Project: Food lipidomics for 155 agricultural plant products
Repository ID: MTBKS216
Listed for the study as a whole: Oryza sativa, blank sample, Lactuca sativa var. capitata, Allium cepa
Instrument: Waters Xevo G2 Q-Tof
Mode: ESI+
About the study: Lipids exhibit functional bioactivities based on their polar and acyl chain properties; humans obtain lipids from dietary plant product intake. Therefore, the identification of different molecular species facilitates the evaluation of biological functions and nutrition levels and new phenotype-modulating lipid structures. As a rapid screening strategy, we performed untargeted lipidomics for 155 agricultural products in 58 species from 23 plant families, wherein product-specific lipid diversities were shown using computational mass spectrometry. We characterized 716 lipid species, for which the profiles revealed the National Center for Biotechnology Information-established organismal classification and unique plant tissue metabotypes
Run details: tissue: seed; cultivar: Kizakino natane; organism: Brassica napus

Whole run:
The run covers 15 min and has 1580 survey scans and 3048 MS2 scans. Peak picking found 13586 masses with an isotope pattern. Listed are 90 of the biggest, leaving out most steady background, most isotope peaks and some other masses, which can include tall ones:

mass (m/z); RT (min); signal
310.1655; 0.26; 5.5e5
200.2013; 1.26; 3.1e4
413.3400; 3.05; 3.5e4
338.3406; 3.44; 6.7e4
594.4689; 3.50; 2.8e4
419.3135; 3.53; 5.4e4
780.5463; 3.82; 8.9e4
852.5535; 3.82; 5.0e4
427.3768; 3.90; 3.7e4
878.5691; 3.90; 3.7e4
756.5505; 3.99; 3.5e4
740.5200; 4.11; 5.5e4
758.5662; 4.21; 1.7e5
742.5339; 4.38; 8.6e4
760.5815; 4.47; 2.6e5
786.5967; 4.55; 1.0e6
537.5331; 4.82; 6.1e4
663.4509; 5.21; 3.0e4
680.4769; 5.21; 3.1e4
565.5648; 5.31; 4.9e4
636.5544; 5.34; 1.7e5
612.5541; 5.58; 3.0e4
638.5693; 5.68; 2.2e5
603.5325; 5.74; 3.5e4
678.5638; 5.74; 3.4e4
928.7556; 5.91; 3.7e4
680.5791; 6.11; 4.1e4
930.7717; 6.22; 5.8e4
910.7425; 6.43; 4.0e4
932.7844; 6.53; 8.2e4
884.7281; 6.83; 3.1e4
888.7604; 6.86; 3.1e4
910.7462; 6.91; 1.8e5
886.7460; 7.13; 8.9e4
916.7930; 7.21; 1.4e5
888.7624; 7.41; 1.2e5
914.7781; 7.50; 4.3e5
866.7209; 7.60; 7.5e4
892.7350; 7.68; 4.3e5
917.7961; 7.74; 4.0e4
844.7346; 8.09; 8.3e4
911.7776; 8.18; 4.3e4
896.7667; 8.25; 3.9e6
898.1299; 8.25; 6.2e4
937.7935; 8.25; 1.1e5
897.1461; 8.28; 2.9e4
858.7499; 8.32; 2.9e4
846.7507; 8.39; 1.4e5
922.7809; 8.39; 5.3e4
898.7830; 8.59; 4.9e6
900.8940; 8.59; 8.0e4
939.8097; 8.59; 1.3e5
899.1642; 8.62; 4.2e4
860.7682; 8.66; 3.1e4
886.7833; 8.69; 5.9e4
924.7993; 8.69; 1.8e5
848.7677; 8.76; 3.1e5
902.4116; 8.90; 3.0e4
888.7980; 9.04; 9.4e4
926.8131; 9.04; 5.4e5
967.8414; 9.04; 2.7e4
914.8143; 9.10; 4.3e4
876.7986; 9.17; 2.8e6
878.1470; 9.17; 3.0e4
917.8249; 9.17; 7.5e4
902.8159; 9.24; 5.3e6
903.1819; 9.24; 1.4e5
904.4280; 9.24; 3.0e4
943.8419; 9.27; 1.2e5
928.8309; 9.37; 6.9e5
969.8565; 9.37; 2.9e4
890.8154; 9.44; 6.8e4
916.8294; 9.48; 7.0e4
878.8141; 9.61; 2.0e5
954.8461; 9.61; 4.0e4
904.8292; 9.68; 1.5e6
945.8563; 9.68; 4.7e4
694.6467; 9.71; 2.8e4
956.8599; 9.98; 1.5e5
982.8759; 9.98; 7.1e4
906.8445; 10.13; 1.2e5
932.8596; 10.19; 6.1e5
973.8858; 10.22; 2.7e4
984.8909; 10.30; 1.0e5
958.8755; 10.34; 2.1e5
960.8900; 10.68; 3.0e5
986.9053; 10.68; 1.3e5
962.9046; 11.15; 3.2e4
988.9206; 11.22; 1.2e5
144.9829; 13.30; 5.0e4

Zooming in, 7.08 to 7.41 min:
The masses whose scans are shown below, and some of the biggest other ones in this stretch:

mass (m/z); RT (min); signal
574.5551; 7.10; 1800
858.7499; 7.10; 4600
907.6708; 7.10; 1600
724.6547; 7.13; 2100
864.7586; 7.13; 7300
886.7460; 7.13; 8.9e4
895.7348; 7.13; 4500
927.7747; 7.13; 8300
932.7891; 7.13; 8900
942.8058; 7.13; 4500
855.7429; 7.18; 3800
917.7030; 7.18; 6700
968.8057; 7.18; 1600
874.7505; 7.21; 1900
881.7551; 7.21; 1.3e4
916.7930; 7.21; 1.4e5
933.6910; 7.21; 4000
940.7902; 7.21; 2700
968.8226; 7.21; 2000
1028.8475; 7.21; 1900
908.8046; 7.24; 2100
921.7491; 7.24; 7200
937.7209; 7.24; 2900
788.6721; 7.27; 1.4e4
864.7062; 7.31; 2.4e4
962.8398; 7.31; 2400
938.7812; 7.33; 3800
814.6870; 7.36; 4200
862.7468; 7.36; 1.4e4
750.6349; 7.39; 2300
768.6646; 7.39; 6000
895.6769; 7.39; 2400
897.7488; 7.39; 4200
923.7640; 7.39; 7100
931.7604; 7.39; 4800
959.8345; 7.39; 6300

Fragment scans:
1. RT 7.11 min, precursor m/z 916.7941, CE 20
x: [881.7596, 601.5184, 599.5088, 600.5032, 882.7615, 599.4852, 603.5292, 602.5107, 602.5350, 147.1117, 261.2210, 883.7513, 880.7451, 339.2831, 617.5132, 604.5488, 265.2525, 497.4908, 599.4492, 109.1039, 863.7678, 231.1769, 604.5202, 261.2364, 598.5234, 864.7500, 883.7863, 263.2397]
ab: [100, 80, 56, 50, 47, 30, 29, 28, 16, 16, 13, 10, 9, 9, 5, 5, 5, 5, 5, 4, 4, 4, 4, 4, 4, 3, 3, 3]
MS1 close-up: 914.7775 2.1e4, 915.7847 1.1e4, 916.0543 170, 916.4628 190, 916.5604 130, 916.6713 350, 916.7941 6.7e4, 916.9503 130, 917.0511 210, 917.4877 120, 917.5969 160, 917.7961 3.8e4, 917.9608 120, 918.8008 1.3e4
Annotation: Ion formula C57H106NO7+; adduct and structure open. Estimated probability 1.00.
Peaks: 881.7596 = C57H101O6+ (loss of H2O + NH3); 617.5132 = C39H69O5+; 604.5488 = C35H74NO6+; 602.5350 = C35H72NO6+; 601.5184 = C39H69O4+; 599.4852 = C35H67O7+; 497.4908 = C32H65O3+; 265.2525 = C18H33O+; 261.2210 = C18H29O+

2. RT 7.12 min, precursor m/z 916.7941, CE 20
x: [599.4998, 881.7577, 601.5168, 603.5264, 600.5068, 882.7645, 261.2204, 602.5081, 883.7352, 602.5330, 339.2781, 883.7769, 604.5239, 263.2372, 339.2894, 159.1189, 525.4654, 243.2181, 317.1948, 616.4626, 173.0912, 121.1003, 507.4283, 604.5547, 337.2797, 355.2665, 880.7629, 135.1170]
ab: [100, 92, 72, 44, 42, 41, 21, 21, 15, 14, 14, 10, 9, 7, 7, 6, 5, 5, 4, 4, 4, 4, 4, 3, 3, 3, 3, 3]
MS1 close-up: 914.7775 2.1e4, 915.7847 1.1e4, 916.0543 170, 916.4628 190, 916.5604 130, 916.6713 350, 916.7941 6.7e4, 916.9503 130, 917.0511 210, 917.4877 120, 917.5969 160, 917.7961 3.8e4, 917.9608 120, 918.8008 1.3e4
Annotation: Likely formula C57H102O7 ([M+NH4]+, ion C57H106NO7+). Estimated probability 0.95.
Peaks: 882.7645 = C57H102O6+•; 881.7577 = C57H101O6+ (loss of H2O + NH3); 602.5330 = C35H72NO6+; 601.5168 = C39H69O4+; 599.4998 = C39H67O4+; 525.4654 = C36H61O2+; 339.2894 = C21H39O3+; 317.1948 = C16H29O6+; 263.2372 = C18H31O+; 261.2204 = C18H29O+

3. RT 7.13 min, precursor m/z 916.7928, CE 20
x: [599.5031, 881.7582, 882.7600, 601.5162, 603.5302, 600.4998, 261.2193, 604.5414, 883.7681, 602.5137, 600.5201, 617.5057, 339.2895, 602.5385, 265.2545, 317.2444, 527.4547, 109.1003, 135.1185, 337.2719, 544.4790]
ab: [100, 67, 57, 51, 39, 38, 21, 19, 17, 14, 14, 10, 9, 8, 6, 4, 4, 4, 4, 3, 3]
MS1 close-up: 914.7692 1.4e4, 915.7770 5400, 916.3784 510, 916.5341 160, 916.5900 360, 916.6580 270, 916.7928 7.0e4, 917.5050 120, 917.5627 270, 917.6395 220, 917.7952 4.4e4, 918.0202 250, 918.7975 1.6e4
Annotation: Ion formula C57H106NO7+; adduct and structure open. Estimated probability 1.00. Class: Glycerolipids.
Peaks: 882.7600 = C56H100NO6+; 881.7582 = C57H101O6+ (loss of H2O + NH3); 604.5414 = C39H72O4+•; 602.5385 = C35H72NO6+; 602.5137 = C38H68NO4+; 601.5162 = C39H69O4+; 600.5201 = C35H70NO6+; 600.4998 = C38H66NO4+; 599.5031 = C39H67O4+; 339.2895 = C21H39O3+

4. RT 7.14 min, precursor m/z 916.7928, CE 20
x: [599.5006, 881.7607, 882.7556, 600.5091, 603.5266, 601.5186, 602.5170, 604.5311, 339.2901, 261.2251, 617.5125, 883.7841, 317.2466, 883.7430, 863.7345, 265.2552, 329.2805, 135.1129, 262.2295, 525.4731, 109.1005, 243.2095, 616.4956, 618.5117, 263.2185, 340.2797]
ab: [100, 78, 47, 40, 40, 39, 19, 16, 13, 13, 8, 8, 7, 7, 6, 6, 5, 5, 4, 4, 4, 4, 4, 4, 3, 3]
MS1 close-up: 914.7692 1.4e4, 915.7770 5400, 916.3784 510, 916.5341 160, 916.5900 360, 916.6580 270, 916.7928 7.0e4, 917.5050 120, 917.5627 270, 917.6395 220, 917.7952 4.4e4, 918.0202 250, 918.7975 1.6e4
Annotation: Ion formula C57H106NO7+; adduct and structure open. Estimated probability 1.00.
Peaks: 882.7556 = C56H100NO6+; 881.7607 = C57H101O6+ (loss of H2O + NH3); 617.5125 = C39H69O5+; 602.5170 = C38H68NO4+; 601.5186 = C39H69O4+; 600.5091 = C39H68O4+•; 599.5006 = C39H67O4+; 339.2901 = C21H39O3+; 317.2466 = C21H33O2+

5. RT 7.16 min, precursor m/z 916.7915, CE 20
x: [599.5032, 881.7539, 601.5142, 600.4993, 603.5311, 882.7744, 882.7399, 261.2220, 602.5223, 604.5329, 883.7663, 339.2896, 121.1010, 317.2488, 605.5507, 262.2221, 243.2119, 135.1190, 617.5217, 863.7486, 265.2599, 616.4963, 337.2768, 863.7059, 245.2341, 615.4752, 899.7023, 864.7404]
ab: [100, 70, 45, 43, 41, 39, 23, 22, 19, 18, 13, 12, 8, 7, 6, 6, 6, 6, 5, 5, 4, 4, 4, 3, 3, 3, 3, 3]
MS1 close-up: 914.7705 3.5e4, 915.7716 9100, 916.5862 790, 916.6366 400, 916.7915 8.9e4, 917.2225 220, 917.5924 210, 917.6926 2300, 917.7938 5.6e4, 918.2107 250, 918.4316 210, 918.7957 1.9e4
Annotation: Ion formula C57H106NO7+; adduct and structure open. Estimated probability 0.94.
Peaks: 883.7663 = C56H101NO6+•; 881.7539 = C57H101O6+ (loss of H2O + NH3); 863.7486 = C57H99O5+ (loss of 2 H2O + NH3); 616.4963 = C38H66NO5+; 605.5507 = C39H73O4+; 603.5311 = C39H71O4+; 600.4993 = C38H66NO4+; 599.5032 = C39H67O4+; 339.2896 = C21H39O3+; 317.2488 = C21H33O2+; 261.2220 = C18H29O+; 243.2119 = C18H27+; 121.1010 = C9H13+

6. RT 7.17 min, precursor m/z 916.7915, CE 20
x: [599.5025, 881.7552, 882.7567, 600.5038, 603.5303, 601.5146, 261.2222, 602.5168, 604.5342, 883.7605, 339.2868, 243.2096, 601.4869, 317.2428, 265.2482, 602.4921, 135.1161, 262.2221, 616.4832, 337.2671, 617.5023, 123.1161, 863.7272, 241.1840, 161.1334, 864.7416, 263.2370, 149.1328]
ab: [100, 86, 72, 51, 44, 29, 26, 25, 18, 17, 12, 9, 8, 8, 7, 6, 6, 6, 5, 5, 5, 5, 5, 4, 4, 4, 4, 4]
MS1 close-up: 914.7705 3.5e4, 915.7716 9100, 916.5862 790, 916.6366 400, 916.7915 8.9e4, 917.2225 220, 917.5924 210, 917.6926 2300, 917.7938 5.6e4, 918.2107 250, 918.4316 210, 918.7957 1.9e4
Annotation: Ion formula C57H106NO7+; adduct and structure open. Estimated probability 0.94.
Peaks: 882.7567 = C56H100NO6+; 881.7552 = C57H101O6+ (loss of H2O + NH3); 602.5168 = C38H68NO4+; 599.5025 = C39H67O4+; 261.2222 = C18H29O+; 243.2096 = C18H27+; 135.1161 = C10H15+; 123.1161 = C9H15+

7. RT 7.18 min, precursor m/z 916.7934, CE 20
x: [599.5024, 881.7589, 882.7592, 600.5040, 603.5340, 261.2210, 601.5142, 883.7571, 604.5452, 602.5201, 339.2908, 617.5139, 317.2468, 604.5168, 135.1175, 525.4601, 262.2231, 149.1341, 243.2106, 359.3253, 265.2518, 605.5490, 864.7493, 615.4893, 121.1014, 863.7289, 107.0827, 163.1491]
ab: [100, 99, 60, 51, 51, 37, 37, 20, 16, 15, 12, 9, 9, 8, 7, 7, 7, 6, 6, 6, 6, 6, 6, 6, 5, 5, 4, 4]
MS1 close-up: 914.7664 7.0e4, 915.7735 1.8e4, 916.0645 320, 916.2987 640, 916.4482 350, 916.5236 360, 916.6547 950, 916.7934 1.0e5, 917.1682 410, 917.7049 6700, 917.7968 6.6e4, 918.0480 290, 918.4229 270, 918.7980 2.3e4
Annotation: Ion formula C57H106NO7+; adduct and structure open. Estimated probability 1.00.
Peaks: 883.7571 = C56H101NO6+•; 882.7592 = C56H100NO6+; 881.7589 = C57H101O6+ (loss of H2O + NH3); 864.7493 = C56H98NO5+; 617.5139 = C39H69O5+; 604.5452 = C39H72O4+•; 604.5168 = C34H70NO7+; 603.5340 = C39H71O4+; 599.5024 = C39H67O4+; 339.2908 = C21H39O3+; 317.2468 = C21H33O2+; 265.2518 = C18H33O+; 261.2210 = C18H29O+; 243.2106 = C18H27+; 163.1491 = C12H19+; 135.1175 = C10H15+; 121.1014 = C9H13+

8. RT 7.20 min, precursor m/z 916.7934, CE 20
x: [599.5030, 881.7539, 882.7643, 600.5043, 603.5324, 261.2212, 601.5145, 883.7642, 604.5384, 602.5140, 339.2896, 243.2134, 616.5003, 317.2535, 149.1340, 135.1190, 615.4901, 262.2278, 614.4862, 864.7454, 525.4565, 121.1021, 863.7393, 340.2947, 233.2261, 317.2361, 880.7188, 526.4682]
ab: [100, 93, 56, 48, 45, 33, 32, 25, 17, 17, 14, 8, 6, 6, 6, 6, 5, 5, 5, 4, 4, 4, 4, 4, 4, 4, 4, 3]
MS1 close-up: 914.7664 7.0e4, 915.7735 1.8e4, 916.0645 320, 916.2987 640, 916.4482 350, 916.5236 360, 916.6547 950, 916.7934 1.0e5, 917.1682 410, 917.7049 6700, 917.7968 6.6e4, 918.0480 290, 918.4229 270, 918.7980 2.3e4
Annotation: Ion formula C57H106NO7+; adduct and structure open. Estimated probability 1.00.
Peaks: 883.7642 = C56H101NO6+•; 882.7643 = C57H102O6+•; 881.7539 = C57H101O6+ (loss of H2O + NH3); 864.7454 = C56H98NO5+; 603.5324 = C39H71O4+; 602.5140 = C38H68NO4+; 599.5030 = C39H67O4+; 339.2896 = C21H39O3+; 261.2212 = C18H29O+; 121.1021 = C9H13+

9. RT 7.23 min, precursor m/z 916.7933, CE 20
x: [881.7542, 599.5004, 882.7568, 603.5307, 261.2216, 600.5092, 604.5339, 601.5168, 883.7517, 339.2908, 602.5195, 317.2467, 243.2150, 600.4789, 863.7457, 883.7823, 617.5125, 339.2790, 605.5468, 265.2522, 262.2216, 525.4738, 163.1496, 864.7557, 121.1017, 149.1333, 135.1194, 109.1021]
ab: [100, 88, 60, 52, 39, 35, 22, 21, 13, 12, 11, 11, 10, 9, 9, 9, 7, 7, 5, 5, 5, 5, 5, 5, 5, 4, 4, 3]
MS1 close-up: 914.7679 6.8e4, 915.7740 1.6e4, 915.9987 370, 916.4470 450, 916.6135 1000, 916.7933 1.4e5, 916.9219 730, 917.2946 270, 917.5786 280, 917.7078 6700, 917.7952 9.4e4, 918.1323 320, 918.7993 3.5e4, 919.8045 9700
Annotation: Ion formula C57H106NO7+; adduct and structure open. Estimated probability 0.94.
Peaks: 882.7568 = C56H100NO6+; 881.7542 = C57H101O6+ (loss of H2O + NH3); 863.7457 = C57H99O5+ (loss of 2 H2O + NH3); 617.5125 = C39H69O5+; 605.5468 = C39H73O4+; 601.5168 = C39H69O4+; 600.5092 = C39H68O4+•; 599.5004 = C39H67O4+; 339.2908 = C21H39O3+; 317.2467 = C21H33O2+; 265.2522 = C18H33O+; 261.2216 = C18H29O+; 149.1333 = C11H17+; 121.1017 = C9H13+

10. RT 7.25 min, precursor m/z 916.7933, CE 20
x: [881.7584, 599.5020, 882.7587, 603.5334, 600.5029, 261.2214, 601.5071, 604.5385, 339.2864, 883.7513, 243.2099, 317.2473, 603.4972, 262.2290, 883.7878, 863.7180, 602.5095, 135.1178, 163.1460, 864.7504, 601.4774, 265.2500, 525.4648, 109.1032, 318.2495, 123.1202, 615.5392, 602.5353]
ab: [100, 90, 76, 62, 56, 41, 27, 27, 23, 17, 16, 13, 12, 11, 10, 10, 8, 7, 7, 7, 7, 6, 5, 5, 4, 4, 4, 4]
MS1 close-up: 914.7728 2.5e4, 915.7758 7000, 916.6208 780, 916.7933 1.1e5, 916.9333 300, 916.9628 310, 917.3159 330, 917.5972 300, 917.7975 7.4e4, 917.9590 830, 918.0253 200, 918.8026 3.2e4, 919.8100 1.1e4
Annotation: Ion formula C57H106NO7+; adduct and structure open. Estimated probability 0.94. Class: Glycerolipids.
Peaks: 882.7587 = C56H100NO6+; 881.7584 = C57H101O6+ (loss of H2O + NH3); 603.5334 = C39H71O4+; 603.4972 = C38H67O5+; 602.5353 = C35H72NO6+; 599.5020 = C39H67O4+; 525.4648 = C36H61O2+; 317.2473 = C21H33O2+; 262.2290 = C18H30O+•; 261.2214 = C18H29O+; 243.2099 = C18H27+; 135.1178 = C10H15+

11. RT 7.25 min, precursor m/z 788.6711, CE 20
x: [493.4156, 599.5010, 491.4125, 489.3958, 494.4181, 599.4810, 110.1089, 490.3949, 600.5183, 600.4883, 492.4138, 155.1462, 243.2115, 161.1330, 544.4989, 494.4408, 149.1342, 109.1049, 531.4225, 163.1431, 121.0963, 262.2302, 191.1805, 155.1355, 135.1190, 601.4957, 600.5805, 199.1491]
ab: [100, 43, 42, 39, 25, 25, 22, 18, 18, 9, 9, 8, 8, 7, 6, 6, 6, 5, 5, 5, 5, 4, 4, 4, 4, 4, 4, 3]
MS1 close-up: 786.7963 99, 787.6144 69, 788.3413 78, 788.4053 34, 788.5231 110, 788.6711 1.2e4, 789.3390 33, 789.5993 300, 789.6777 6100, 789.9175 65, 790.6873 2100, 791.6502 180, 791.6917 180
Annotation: Ion formula C49H90NO6+; adduct and structure open. Estimated probability 0.91.
Peaks: 600.5183 = C35H70NO6+ (loss of C14H20); 599.5010 = C39H67O4+ (loss of C10H23NO2); 493.4156 = C30H55NO4+•; 491.4125 = C31H55O4+; 489.3958 = C31H53O4+; 243.2115 = C18H27+; 191.1805 = C14H23+; 161.1330 = C12H17+

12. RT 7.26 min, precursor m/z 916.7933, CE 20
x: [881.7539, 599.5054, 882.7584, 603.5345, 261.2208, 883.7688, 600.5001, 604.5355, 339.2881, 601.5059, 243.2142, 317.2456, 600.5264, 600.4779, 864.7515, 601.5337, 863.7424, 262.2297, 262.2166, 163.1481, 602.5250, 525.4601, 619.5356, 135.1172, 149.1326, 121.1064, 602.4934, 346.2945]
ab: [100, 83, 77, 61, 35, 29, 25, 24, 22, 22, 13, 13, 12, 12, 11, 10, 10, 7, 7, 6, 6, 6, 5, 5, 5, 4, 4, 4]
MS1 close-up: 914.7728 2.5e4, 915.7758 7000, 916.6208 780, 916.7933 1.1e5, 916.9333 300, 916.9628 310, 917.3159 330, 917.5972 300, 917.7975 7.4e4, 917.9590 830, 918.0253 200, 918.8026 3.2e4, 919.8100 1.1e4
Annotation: Ion formula C57H106NO7+; adduct and structure open. Estimated probability 0.94. Class: Glycerolipids.
Peaks: 882.7584 = C56H100NO6+; 881.7539 = C57H101O6+ (loss of H2O + NH3); 864.7515 = C57H100O5+•; 603.5345 = C39H71O4+; 601.5059 = C35H69O7+; 600.5001 = C38H66NO4+; 600.4779 = C38H64O5+•; 599.5054 = C39H67O4+; 339.2881 = C21H39O3+; 317.2456 = C21H33O2+; 262.2166 = C17H28NO+; 261.2208 = C18H29O+; 163.1481 = C12H19+; 149.1326 = C11H17+; 135.1172 = C10H15+

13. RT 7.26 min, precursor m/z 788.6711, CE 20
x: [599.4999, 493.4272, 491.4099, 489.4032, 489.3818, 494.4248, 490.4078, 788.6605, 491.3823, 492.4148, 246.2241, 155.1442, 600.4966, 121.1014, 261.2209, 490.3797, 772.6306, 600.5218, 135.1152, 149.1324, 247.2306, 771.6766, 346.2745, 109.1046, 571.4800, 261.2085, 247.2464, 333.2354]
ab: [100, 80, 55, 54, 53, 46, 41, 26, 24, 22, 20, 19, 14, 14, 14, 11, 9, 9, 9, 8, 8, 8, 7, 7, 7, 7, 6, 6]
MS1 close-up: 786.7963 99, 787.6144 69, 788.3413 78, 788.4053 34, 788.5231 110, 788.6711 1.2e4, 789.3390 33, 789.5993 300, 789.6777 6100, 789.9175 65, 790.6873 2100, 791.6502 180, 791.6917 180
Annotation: Ion formula C49H90NO6+; adduct and structure open. Estimated probability 0.91.
Peaks: 600.5218 = C35H70NO6+ (loss of C14H20); 600.4966 = C38H66NO4+ (loss of C11H24O2); 599.4999 = C39H67O4+ (loss of C10H23NO2); 493.4272 = C31H57O4+; 491.4099 = C31H55O4+; 490.4078 = C27H56NO6+; 489.3818 = C30H51NO4+•; 346.2745 = C22H36NO2+; 261.2209 = C18H29O+; 149.1324 = C11H17+; 121.1014 = C9H13+

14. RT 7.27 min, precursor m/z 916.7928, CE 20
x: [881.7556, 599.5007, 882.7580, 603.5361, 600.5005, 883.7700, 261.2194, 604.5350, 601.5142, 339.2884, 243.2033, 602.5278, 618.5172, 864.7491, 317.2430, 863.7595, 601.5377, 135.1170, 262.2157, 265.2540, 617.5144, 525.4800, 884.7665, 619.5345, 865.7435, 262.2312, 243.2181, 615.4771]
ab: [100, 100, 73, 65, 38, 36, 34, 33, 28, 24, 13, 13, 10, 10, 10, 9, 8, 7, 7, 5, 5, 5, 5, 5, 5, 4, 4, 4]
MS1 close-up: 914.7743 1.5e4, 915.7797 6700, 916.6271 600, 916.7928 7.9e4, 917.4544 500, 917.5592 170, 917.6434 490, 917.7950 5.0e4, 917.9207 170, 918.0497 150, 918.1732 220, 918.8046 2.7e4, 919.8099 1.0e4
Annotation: Ion formula C57H106NO7+; adduct and structure open. Estimated probability 0.94.
Peaks: 884.7665 = C56H102NO6+ (loss of CH4O); 882.7580 = C56H100NO6+; 881.7556 = C57H101O6+ (loss of H2O + NH3); 864.7491 = C56H98NO5+; 617.5144 = C39H69O5+; 603.5361 = C39H71O4+; 602.5278 = C39H70O4+•; 601.5377 = C36H73O6+; 600.5005 = C38H66NO4+; 599.5007 = C39H67O4+; 339.2884 = C21H39O3+; 265.2540 = C18H33O+; 262.2157 = C17H28NO+; 135.1170 = C10H15+

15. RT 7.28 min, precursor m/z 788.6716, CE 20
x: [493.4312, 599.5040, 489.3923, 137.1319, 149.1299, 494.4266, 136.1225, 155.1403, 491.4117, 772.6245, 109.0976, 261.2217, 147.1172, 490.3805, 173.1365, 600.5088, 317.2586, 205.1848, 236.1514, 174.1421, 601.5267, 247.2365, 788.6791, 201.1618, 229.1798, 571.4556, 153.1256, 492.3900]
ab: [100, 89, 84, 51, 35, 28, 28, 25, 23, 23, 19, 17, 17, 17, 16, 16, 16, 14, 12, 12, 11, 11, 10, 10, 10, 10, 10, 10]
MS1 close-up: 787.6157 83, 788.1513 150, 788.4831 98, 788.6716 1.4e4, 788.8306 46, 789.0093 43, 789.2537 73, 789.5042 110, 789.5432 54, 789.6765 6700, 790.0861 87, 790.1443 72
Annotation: Lipid: TG 46:4 (C49H86O6, [M+NH4]+).
Peaks: 788.6791 = C49H90NO6+ precursor; 599.5040 = C39H67O4+ (loss of C10H23NO2); 491.4117 = C31H55O4+; 489.3923 = C31H53O4+; 261.2217 = C18H29O+; 229.1798 = C13H25O3+; 147.1172 = C11H15+; 137.1319 = C10H17+

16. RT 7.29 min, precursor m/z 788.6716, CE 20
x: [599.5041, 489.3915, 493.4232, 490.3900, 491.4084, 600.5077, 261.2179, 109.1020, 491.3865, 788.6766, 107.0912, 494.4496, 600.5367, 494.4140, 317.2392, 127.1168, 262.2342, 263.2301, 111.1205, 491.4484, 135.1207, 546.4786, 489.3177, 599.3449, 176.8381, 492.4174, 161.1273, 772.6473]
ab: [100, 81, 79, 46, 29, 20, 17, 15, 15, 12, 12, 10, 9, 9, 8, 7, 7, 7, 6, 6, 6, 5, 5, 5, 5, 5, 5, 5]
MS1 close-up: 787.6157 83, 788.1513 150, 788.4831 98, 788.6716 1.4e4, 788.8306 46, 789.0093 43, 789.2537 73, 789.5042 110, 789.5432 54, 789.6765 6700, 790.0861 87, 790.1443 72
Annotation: Ion formula C49H90NO6+; adduct and structure open. Estimated probability 0.95. Class: Glycerolipids.
Peaks: 788.6766 = C49H90NO6+ precursor; 772.6473 = C48H86NO6+ (loss of CH4); 600.5367 = C39H70NO3+ (loss of C10H20O3); 599.5041 = C39H67O4+ (loss of C10H23NO2); 494.4496 = C35H58O+•; 493.4232 = C31H57O4+; 491.4484 = C32H59O3+; 491.4084 = C31H55O4+; 490.3900 = C30H52NO4+; 489.3915 = C31H53O4+; 109.1020 = C8H13+

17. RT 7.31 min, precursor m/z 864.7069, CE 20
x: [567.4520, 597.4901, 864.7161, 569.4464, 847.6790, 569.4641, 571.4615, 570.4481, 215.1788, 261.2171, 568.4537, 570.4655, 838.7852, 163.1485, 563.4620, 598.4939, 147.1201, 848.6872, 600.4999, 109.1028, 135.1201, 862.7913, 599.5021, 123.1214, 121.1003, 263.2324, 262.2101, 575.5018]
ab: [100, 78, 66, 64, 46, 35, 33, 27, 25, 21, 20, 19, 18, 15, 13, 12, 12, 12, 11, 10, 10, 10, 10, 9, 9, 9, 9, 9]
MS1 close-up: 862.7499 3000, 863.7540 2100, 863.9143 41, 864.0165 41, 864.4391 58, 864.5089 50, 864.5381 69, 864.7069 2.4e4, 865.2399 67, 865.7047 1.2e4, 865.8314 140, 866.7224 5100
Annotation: By mass alone: 163.1485 C12H19+, 121.1003 C9H13+.

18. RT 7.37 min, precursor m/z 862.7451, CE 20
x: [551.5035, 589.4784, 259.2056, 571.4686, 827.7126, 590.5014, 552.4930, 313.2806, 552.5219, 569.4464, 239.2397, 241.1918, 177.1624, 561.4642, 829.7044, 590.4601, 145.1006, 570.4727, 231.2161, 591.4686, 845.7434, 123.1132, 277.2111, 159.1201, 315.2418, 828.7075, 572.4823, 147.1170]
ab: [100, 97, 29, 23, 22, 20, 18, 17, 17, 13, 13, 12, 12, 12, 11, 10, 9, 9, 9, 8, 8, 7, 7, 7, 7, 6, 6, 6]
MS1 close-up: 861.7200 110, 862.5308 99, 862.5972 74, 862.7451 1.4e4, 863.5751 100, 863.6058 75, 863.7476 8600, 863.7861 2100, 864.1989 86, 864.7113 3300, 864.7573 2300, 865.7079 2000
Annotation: Lipid TG 50:3;O (C53H96O7, [M+NH4]+), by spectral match.
Peaks: 828.7075 = C52H94NO6+; 827.7126 = C53H95O6+ (loss of H2O + NH3); 590.5014 = C33H68NO7+; 570.4727 = C33H64NO6+; 551.5035 = C35H67O4+; 259.2056 = C18H27O+; 147.1170 = C11H15+; 145.1006 = C11H13+

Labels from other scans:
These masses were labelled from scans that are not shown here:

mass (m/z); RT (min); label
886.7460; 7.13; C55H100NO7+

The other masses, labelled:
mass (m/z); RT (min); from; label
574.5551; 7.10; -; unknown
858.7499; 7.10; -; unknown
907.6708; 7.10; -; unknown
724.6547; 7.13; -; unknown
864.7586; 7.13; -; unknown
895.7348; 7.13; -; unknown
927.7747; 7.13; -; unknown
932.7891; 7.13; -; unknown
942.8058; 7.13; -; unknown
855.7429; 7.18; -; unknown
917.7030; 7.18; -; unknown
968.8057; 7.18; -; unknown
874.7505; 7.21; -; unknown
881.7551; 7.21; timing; probably [M+H-H2O]+ of the molecule that gives 916.7930 (C57H102O7)
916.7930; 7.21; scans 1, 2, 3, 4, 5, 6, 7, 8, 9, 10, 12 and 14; probably C57H102O7 [M+NH4]+
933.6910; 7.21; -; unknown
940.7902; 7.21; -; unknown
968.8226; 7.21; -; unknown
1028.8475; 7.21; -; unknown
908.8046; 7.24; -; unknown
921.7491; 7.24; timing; probably [M+Na]+ of the molecule that gives 916.7930 (C57H102O7)
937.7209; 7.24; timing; probably [M+K]+ of the molecule that gives 916.7930 (C57H102O7)
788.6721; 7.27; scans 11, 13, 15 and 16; TG 46:4, C49H86O6 [M+NH4]+
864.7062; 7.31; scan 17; unknown
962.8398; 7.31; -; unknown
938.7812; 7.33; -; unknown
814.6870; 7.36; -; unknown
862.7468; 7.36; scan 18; putatively TG 50:3;O, C53H96O7 [M+NH4]+
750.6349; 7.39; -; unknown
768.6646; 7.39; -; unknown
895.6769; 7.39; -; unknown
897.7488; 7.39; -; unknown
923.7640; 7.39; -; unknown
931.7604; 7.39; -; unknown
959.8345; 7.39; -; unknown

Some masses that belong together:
- At 7.21 min, 4 masses probably come from one molecule, C57H102O7: 916.7930 [M+NH4]+, 921.7491 [M+Na]+, 937.7209 [M+K]+ and 881.7551 [M+H-H2O]+.